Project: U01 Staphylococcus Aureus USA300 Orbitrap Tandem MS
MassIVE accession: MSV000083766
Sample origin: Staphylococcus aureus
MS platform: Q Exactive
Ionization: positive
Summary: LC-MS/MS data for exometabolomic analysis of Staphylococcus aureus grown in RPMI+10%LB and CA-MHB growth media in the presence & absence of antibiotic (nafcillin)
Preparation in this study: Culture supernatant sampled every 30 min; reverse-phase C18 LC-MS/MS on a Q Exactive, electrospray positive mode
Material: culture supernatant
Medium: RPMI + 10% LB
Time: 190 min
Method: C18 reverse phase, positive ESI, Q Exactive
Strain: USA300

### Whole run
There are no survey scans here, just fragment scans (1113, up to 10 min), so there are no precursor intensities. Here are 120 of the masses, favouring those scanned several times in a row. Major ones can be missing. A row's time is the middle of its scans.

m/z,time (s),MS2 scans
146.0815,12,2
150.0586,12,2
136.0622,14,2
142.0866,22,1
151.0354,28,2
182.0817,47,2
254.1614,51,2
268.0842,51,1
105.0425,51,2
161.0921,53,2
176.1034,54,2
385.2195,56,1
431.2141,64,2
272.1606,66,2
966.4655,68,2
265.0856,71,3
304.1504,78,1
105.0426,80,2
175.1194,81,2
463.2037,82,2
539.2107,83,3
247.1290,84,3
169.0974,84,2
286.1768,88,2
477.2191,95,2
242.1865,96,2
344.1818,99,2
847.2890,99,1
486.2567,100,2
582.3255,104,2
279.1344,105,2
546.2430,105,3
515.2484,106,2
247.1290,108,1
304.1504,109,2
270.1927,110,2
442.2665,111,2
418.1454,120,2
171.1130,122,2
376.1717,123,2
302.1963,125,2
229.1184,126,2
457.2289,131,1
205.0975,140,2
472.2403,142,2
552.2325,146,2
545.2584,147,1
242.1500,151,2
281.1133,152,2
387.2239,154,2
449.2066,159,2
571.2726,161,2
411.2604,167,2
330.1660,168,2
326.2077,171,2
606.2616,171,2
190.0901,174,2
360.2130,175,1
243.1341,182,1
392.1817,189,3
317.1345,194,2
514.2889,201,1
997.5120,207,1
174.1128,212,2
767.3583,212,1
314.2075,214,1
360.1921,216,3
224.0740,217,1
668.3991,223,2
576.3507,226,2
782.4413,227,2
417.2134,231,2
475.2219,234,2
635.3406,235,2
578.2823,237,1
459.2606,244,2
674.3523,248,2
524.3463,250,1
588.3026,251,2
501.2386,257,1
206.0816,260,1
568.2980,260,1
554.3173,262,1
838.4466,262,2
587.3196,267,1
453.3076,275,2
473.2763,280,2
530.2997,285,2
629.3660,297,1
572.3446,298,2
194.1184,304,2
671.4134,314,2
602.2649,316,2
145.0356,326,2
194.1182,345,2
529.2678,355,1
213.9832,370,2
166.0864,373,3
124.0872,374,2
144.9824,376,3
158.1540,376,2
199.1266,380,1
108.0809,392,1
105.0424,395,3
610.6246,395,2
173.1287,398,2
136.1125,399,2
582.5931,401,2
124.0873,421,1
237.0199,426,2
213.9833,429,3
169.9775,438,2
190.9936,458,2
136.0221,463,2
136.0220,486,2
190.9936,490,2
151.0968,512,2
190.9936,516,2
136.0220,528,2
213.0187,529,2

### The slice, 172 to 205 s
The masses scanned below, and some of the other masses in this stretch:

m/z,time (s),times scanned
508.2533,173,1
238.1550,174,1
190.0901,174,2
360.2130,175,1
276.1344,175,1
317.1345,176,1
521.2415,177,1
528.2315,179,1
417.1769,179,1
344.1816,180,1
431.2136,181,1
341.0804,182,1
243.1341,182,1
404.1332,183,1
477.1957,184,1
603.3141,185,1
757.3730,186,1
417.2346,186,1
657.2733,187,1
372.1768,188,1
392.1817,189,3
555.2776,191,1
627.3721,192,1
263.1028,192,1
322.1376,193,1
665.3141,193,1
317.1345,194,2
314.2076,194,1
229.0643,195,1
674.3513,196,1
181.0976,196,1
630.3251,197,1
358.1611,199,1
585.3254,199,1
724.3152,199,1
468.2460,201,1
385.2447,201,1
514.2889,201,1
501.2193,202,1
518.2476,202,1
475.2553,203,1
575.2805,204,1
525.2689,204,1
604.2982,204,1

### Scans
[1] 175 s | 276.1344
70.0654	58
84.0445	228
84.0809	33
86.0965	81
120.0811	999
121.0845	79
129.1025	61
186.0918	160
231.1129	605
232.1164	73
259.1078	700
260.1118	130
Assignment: Ion formula C14H18N3O3+; adduct and structure open. Confidence 1.00. Class: Carboxylic acids and derivatives.
Peak assignments:
  70.0654 C4H8N+
  84.0445 C4H6NO+
  86.0965 C5H12N+
  120.0811 C8H10N+
  129.1025 C6H13N2O+
  186.0918 C12H12NO+ loss of C2H6N2O2
  231.1129 C13H15N2O2+ loss of CH3NO
  259.1078 C14H15N2O3+ loss of NH3

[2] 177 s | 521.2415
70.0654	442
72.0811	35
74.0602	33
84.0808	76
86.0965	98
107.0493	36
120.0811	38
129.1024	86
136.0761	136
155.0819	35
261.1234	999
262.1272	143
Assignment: Ion formula C28H33N4O6+; adduct and structure open. Confidence 1.00. Class: Carboxylic acids and derivatives.
Peak assignments:
  70.0654 C4H8N+
  84.0808 C5H10N+
  86.0965 C5H12N+
  129.1024 C6H13N2O+
  136.0761 C8H10NO+
  261.1234 C14H17N2O3+

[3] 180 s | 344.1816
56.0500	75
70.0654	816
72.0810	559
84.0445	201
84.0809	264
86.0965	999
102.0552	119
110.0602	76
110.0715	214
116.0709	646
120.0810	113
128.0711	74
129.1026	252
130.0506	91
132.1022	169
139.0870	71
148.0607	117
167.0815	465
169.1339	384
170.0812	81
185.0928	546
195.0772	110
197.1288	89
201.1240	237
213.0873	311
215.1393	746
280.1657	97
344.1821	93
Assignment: Ion C15H26N3O6+, likely [M+H]+ of C15H25N3O6; structure open. Confidence 0.90.
Peak assignments:
  56.0500 C3H6N+
  70.0654 C4H8N+
  72.0810 C4H10N+
  84.0445 C4H6NO+
  84.0809 C5H10N+
  86.0965 C5H12N+
  102.0552 C4H8NO2+
  110.0602 C6H8NO+
  110.0715 C5H8N3+
  116.0709 C5H10NO2+
  120.0810 C8H10N+
  128.0711 C6H10NO2+
  129.1026 C6H13N2O+
  130.0506 C5H8NO3+
  132.1022 C6H14NO2+
  139.0870 C7H11N2O+
  148.0607 C5H10NO4+
  167.0815 C8H11N2O2+
  169.1339 C9H17N2O+
  170.0812 C8H12NO3+
  185.0928 C8H13N2O3+
  195.0772 C9H11N2O3+
  197.1288 C10H17N2O2+
  201.1240 C9H17N2O3+
  213.0873 C9H13N2O4+
  215.1393 C10H19N2O3+
  280.1657 C14H22N3O3+ loss of CH2O2 + H2O
  344.1821 precursor

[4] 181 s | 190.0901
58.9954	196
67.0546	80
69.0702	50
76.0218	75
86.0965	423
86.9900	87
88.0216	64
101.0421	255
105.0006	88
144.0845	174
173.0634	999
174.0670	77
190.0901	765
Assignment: Tentatively 2-(2-methylpropyl)-1,3-thiazolidine-4-carboxylic acid, CC(C)CC1NC(C(=O)O)CS1 (C8H15NO2S, [M+H]+). Confidence 0.67.
Peak assignments:
  58.9954 C2H3S+
  67.0546 C5H7+
  69.0702 C5H9+
  76.0218 C2H6NS+
  86.0965 C5H12N+
  86.9900 C3H3OS+
  88.0216 C3H6NS+
  101.0421 C5H9S+ loss of C3H7NO2
  105.0006 C3H5O2S+ loss of C5H11N
  144.0845 C7H14NS+ loss of CH2O2
  173.0634 C8H13O2S+ loss of NH3
  190.0901 precursor
Structure candidates for C8H15NO2S [M+H]+, most likely first:
  2-(2-methylpropyl)-1,3-thiazolidine-4-carboxylic acid, CC(C)CC1NC(C(=O)O)CS1, p=0.67
  2-butan-2-yl-1,3-thiazolidine-4-carboxylic acid, CCC(C)C1NC(C(=O)O)CS1, p=0.05
  something else, p=0.28

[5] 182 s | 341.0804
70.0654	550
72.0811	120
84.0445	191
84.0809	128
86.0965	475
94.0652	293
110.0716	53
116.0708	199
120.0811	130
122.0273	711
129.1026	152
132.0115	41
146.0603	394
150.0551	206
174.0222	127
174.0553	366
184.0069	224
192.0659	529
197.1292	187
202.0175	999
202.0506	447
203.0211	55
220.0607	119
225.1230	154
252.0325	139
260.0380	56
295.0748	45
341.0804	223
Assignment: Ion C14H17N2O6S+, likely [M+H]+ of C14H16N2O6S; structure open. Confidence 0.99. Class: Carboxylic acids and derivatives.
Peak assignments:
  70.0654 C4H8N+
  72.0811 C4H10N+
  84.0445 C4H6NO+
  84.0809 C5H10N+
  86.0965 C5H12N+
  94.0652 C6H8N+
  116.0708 C5H10NO2+
  120.0811 C8H10N+
  122.0273 C3H8NO2S+
  129.1026 C6H13N2O+
  132.0115 C4H6NO2S+
  146.0603 C9H8NO+
  150.0551 C8H8NO2+
  174.0222 C6H8NO3S+
  174.0553 C10H8NO2+
  184.0069 C7H6NO3S+
  192.0659 C10H10NO3+
  202.0175 C7H8NO4S+
  202.0506 C11H8NO3+
  220.0607 C11H10NO4+
  225.1230 C11H17N2O3+
  252.0325 C11H10NO4S+ loss of C3H7NO2
  260.0380 C13H10NO3S+
  295.0748 C13H15N2O4S+ loss of CH2O2
  341.0804 precursor

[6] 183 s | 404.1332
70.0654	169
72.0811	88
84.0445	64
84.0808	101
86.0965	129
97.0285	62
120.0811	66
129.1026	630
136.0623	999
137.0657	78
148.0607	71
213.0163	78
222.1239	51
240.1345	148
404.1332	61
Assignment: Ion C14H23N5O7P+, likely [M+H]+ of C14H22N5O7P; structure open. Confidence 0.90. Class: Purine nucleotides.
Peak assignments:
  70.0654 C4H8N+
  72.0811 C4H10N+
  84.0445 C4H6NO+
  84.0808 C5H10N+
  86.0965 C5H12N+
  97.0285 C5H5O2+
  120.0811 C8H10N+
  129.1026 C6H13N2O+
  136.0623 C5H6N5+
  148.0607 C5H10NO4+
  213.0163 C5H10O7P+
  222.1239 C11H16N3O2+
  240.1345 C11H18N3O3+
  404.1332 precursor
Structure candidates for C14H22N5O7P [M+H]+, most likely first:
  B-Factor, CCCCOP(=O)(O)OC1C(CO)OC(n2cnc3c(N)ncnc32)C1O, p=0.27
  CCCCOC1C(OP(=O)(O)O)C(CO)OC1n1cnc2c(N)ncnc21 (in silico), p=0.04
  CCCCOP(=O)(O)OC1C(O)C(CO)OC1n1cnc2c(N)ncnc21 (in silico), p=0.03
  something else, p=0.66

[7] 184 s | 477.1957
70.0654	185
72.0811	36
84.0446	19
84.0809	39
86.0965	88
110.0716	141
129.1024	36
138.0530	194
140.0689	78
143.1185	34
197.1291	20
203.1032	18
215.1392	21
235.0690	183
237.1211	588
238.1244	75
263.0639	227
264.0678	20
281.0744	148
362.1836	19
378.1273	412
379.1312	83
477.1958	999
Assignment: Ion C20H30N4NaO8+, likely [M+Na]+ of C20H30N4O8; structure open. Confidence 0.90.
Peak assignments:
  70.0654 C4H8N+
  72.0811 C4H10N+
  84.0809 C5H10N+
  86.0965 C5H12N+
  110.0716 C5H8N3+
  129.1024 C6H13N2O+
  138.0530 C5H9NNaO2+
  140.0689 C5H11NNaO2+
  143.1185 C7H15N2O+
  235.0690 C9H12N2NaO4+
  237.1211 C10H18N2NaO3+
  378.1273 C15H21N3NaO7+ loss of C5H9NO
  477.1958 precursor
Structure candidates for C20H30N4O8 [M+Na]+, most likely first:
  CC(C)C(NC(=O)C1CCCN1C(=O)C(CCC(=O)O)NC(=O)C1CCC(=O)N1)C(=O)O (in silico), p=0.21
  something else, p=0.79

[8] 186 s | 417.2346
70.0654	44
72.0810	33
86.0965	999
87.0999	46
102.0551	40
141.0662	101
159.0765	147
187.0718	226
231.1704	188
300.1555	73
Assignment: Ion C18H33N4O7+, likely [M+H]+ of C18H32N4O7; structure open. Confidence 0.96.
Peak assignments:
  70.0654 C4H8N+
  86.0965 C5H12N+
  141.0662 C6H9N2O2+
  159.0765 C6H11N2O3+
  187.0718 C7H11N2O4+
  231.1704 C11H23N2O3+
  300.1555 C13H22N3O5+

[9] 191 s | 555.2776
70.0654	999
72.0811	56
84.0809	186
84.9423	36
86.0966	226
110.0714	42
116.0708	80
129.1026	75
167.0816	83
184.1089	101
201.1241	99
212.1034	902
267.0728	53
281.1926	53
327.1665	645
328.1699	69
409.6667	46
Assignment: Ion C24H39N6O9+, likely [M+H]+ of C24H38N6O9; structure open. Confidence 0.98. Class: Polypeptides.
Peak assignments:
  70.0654 C4H8N+
  72.0811 C4H10N+
  84.0809 C5H10N+
  86.0966 C5H12N+
  110.0714 C5H8N3+
  116.0708 C5H10NO2+
  129.1026 C6H13N2O+
  167.0816 C8H11N2O2+
  184.1089 C8H14N3O2+
  201.1241 C9H17N2O3+
  212.1034 C9H14N3O3+
  281.1926 C9H25N6O4+
Structure candidates for C24H38N6O9 [M+H]+, most likely first:
  CCC(C)C(NC(=O)C(N)CC(=O)O)C(=O)N1CCCC1C(=O)NC(CC(N)=O)C(=O)N1CCCC1C(=O)O (in silico), p=0.19
  something else, p=0.81

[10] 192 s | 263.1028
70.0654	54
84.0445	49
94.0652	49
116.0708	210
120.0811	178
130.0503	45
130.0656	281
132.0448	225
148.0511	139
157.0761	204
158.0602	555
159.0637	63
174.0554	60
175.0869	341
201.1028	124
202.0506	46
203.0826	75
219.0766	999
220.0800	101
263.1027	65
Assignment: Ion C13H15N2O4+, likely [M+H]+ of C13H14N2O4; structure open. Confidence 0.92.
Peak assignments:
  70.0654 C4H8N+
  84.0445 C4H6NO+
  94.0652 C6H8N+
  116.0708 C5H10NO2+
  120.0811 C8H10N+
  130.0503 C5H8NO3+
  130.0656 C9H8N+
  132.0448 C8H6NO+
  157.0761 C10H9N2+
  158.0602 C10H8NO+
  174.0554 C10H8NO2+ loss of C3H7NO2
  175.0869 C10H11N2O+ loss of C3H4O3
  201.1028 C12H13N2O+ loss of CH2O3
  202.0506 C11H8NO3+ loss of C2H7NO
  203.0826 C11H11N2O2+ loss of C2H4O2
  219.0766 C11H11N2O3+ loss of C2H4O
  263.1027 precursor

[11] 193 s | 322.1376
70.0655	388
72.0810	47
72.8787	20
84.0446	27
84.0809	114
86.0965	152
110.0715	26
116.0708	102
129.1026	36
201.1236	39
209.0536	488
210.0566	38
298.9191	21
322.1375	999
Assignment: Ion C13H21N3NaO5+, likely [M+Na]+ of C13H21N3O5; structure open. Another ion of the same compound would help confirm this. Confidence 0.77.
Peak assignments:
  70.0655 C4H8N+
  72.0810 C4H10N+
  84.0446 C4H6NO+
  84.0809 C5H10N+
  86.0965 C5H12N+
  110.0715 C5H8N3+
  116.0708 C5H10NO2+
  129.1026 C6H13N2O+
  201.1236 C9H17N2O3+
  209.0536 C7H10N2NaO4+
  322.1375 precursor

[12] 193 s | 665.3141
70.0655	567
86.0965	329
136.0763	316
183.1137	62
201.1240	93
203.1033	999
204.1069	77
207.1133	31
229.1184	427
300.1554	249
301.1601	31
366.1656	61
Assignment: Ion C30H45N6O11+, likely [M+H]+ of C30H44N6O11; structure open. Confidence 1.00. Class: Polypeptides.
Peak assignments:
  70.0655 C4H8N+
  86.0965 C5H12N+
  136.0763 C8H10NO+
  183.1137 C9H15N2O2+
  201.1240 C9H17N2O3+
  203.1033 C8H15N2O4+
  229.1184 C10H17N2O4+
  300.1554 C13H22N3O5+
  366.1656 C17H24N3O6+
Structure candidates for C30H44N6O11 [M+H]+, most likely first:
  CC(C)CC(N)C(=O)NC(CC(=O)O)C(=O)NC(C)C(=O)NC(Cc1ccc(O)cc1)C(=O)N1CCCC1C(=O)NC(CO)C(=O)O (in silico), p=0.14
  something else, p=0.86

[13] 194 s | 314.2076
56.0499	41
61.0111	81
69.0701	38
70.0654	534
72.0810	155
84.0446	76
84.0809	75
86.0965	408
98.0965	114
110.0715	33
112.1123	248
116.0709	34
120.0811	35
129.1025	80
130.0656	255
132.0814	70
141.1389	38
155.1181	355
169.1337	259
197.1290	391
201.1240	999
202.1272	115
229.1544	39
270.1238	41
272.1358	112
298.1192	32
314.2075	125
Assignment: Ion formula C15H28N3O4+; adduct and structure open. Confidence 0.97.
Peak assignments:
  56.0499 C3H6N+
  70.0654 C4H8N+
  72.0810 C4H10N+
  84.0446 C4H6NO+
  84.0809 C5H10N+
  86.0965 C5H12N+
  98.0965 C6H12N+
  112.1123 C7H14N+
  129.1025 C6H13N2O+
  130.0656 C9H8N+
  132.0814 C9H10N+
  155.1181 C8H15N2O+
  169.1337 C9H17N2O+
  197.1290 C10H17N2O2+
  201.1240 C9H17N2O3+
  314.2075 precursor

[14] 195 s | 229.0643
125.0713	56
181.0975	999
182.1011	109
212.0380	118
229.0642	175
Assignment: Best ion formula, uncertain: C9H13N2O3S+. The call may need more than this one scan. Confidence 0.84.
Peak assignments:
  125.0713 C6H9N2O+
  181.0975 C9H13N2O2+ loss of OS
  212.0380 C9H10NO3S+ loss of NH3
  229.0642 precursor

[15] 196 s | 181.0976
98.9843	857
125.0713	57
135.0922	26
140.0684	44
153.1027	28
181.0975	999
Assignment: Best ion formula, uncertain: C9H13N2O2+. The call may need more than this one scan.

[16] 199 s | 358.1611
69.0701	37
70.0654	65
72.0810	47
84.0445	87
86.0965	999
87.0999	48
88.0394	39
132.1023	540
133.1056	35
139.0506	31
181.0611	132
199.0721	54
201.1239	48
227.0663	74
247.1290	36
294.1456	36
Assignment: Ion C15H24N3O7+, likely [M+H]+ of C15H23N3O7; structure open. Confidence 0.93.
Peak assignments:
  70.0654 C4H8N+
  72.0810 C4H10N+
  84.0445 C4H6NO+
  86.0965 C5H12N+
  132.1023 C6H14NO2+
  181.0611 C8H9N2O3+
  199.0721 C8H11N2O4+
  201.1239 C9H17N2O3+
  227.0663 C9H11N2O5+
Structure candidates for C15H23N3O7 [M+H]+, most likely first:
  CCC(C)C(NC(=O)C(CC(=O)O)NC(=O)C1CCC(=O)N1)C(=O)O (in silico), p=0.14
  something else, p=0.86

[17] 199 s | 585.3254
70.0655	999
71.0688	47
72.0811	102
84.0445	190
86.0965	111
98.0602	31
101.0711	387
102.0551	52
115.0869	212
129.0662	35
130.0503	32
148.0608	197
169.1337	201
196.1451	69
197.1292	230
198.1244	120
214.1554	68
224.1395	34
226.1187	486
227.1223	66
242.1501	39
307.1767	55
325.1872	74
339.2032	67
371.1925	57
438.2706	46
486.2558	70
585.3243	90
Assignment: [M+H]+ of C26H44N6O9; a weak lead is CC(C)CC(NC(=O)C(CCC(N)=O)NC(=O)C1CCCN1C(=O)C(N)C(C)C)C(=O)NC(CCC(=O)O)C(=O)O or something close to it. Confidence 0.52. Class: Polypeptides.
Peak assignments:
  70.0655 C4H8N+
  72.0811 C4H10N+
  84.0445 C4H6NO+
  86.0965 C5H12N+
  101.0711 C4H9N2O+
  102.0551 C4H8NO2+
  115.0869 C5H11N2O+
  148.0608 C5H10NO4+
  169.1337 C9H17N2O+
  196.1451 C10H18N3O+
  197.1292 C10H17N2O2+
  198.1244 C9H16N3O2+
  214.1554 C10H20N3O2+
  226.1187 C10H16N3O3+
  371.1925 C16H27N4O6+
  486.2558 C21H36N5O8+ loss of C5H9NO
  585.3243 precursor
Structure candidates for C26H44N6O9 [M+H]+, most likely first:
  CC(C)CC(NC(=O)C(CCC(N)=O)NC(=O)C1CCCN1C(=O)C(N)C(C)C)C(=O)NC(CCC(=O)O)C(=O)O, p=0.36
  something else, p=0.64

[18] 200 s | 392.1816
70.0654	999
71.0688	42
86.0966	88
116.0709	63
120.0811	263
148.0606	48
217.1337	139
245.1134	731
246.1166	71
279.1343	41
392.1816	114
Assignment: Ion C19H26N3O6+, likely [M+H]+ of C19H25N3O6; structure open. Confidence 0.77.
Peak assignments:
  70.0654 C4H8N+
  86.0966 C5H12N+
  116.0709 C5H10NO2+
  120.0811 C8H10N+
  148.0606 C5H10NO4+
  217.1337 C13H17N2O+
  245.1134 C10H17N2O5+
  279.1343 C14H19N2O4+
  392.1816 precursor
Structure candidates for C19H25N3O6 [M+H]+, most likely first:
  Pro-Phe-Glu, O=C(O)CCC(NC(=O)C(Cc1ccccc1)NC(=O)C1CCCN1)C(=O)O, p=0.09
  Pro-Glu-Phe, O=C(O)CCC(NC(=O)C1CCCN1)C(=O)NC(Cc1ccccc1)C(=O)O, p=0.09
  COC(=O)C(CC(=O)O)NC(=O)C1CCCN1C(=O)C(N)Cc1ccccc1 (in silico), p=0.03
  something else, p=0.79

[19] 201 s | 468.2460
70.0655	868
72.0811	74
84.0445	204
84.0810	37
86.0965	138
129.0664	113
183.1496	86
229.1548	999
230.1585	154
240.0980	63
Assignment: Ion formula C21H34N5O7+; adduct and structure open. Confidence 0.99.
Peak assignments:
  70.0655 C4H8N+
  72.0811 C4H10N+
  84.0445 C4H6NO+
  86.0965 C5H12N+
  129.0664 C5H9N2O2+
  183.1496 C10H19N2O+
  229.1548 C11H21N2O3+
  240.0980 C10H14N3O4+

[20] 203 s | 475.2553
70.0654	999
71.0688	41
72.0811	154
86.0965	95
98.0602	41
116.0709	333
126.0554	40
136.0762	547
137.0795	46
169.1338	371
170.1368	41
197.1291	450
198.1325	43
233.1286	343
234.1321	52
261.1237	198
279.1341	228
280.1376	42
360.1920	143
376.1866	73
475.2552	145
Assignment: Ion C24H35N4O6+, likely [M+H]+ of C24H34N4O6; structure open. Confidence 1.00. Class: Polypeptides.
Peak assignments:
  70.0654 C4H8N+
  72.0811 C4H10N+
  86.0965 C5H12N+
  98.0602 C5H8NO+
  116.0709 C5H10NO2+
  126.0554 C6H8NO2+
  136.0762 C8H10NO+
  169.1338 C9H17N2O+
  197.1291 C10H17N2O2+
  233.1286 C13H17N2O2+
  261.1237 C14H17N2O3+
  279.1341 C14H19N2O4+
  360.1920 C19H26N3O4+
  376.1866 C19H26N3O5+ loss of C5H9NO
  475.2552 precursor
Structure candidates for C24H34N4O6 [M+H]+, most likely first:
  CC(C)C(N)C(=O)N1CCCC1C(=O)NC(Cc1ccc(O)cc1)C(=O)N1CCCC1C(=O)O (in silico), p=0.22
  something else, p=0.78

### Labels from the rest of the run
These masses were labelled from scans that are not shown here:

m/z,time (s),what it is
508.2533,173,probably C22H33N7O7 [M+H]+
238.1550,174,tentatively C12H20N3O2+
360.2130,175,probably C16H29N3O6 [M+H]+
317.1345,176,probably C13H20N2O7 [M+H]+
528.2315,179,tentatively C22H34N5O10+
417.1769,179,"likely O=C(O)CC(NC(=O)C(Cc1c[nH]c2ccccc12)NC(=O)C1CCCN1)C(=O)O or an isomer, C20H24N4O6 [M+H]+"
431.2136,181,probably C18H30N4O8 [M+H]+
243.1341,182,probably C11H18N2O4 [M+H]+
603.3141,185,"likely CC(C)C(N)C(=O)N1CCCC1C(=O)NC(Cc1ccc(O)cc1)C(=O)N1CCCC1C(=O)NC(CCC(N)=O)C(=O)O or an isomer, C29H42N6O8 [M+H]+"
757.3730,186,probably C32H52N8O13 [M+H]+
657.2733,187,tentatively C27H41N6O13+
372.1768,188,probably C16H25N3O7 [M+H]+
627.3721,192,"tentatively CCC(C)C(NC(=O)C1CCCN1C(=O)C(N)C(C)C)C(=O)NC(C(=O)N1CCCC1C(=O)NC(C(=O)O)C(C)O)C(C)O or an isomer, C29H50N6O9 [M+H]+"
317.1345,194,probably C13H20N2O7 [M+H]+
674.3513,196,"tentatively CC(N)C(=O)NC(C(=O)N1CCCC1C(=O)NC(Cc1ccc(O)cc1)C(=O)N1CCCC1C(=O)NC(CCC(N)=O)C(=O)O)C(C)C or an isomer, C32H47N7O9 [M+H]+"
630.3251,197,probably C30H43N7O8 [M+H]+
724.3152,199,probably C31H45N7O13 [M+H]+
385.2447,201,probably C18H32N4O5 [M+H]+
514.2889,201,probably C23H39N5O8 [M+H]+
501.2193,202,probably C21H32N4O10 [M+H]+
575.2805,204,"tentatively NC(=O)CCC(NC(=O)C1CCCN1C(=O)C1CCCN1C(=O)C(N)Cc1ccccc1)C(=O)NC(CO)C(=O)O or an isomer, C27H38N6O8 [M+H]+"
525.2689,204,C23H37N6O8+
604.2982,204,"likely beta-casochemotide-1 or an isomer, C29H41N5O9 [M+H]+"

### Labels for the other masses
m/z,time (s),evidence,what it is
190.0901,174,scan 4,"tentatively 2-(2-methylpropyl)-1,3-thiazolidine-4-carboxylic acid, C8H15NO2S [M+H]+"
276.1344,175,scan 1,C14H18N3O3+
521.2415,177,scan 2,C28H33N4O6+
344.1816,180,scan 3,probably C15H25N3O6 [M+H]+
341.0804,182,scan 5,probably C14H16N2O6S [M+H]+
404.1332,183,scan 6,probably C14H22N5O7P [M+H]+
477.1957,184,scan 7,probably C20H30N4O8 [M+Na]+
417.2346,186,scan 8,probably C18H32N4O7 [M+H]+
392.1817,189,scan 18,probably C19H25N3O6 [M+H]+
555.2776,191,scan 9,probably C24H38N6O9 [M+H]+
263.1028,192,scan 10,probably C13H14N2O4 [M+H]+
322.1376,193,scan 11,probably C13H21N3O5 [M+Na]+
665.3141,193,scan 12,probably C30H44N6O11 [M+H]+
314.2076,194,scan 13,C15H28N3O4+
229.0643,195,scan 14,tentatively C9H13N2O3S+
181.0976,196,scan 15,tentatively C9H13N2O2+
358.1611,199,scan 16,probably C15H23N3O7 [M+H]+
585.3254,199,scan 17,"tentatively CC(C)CC(NC(=O)C(CCC(N)=O)NC(=O)C1CCCN1C(=O)C(N)C(C)C)C(=O)NC(CCC(=O)O)C(=O)O or an isomer, C26H44N6O9 [M+H]+"
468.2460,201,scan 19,C21H34N5O7+
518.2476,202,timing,probably [M+NH4]+ of the molecule that gives 501.2193 (C21H32N4O10)
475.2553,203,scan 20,probably C24H34N4O6 [M+H]+

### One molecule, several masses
- At 202 s, 2 masses probably come from one molecule, C21H32N4O10: 501.2193 [M+H]+ and 518.2476 [M+NH4]+.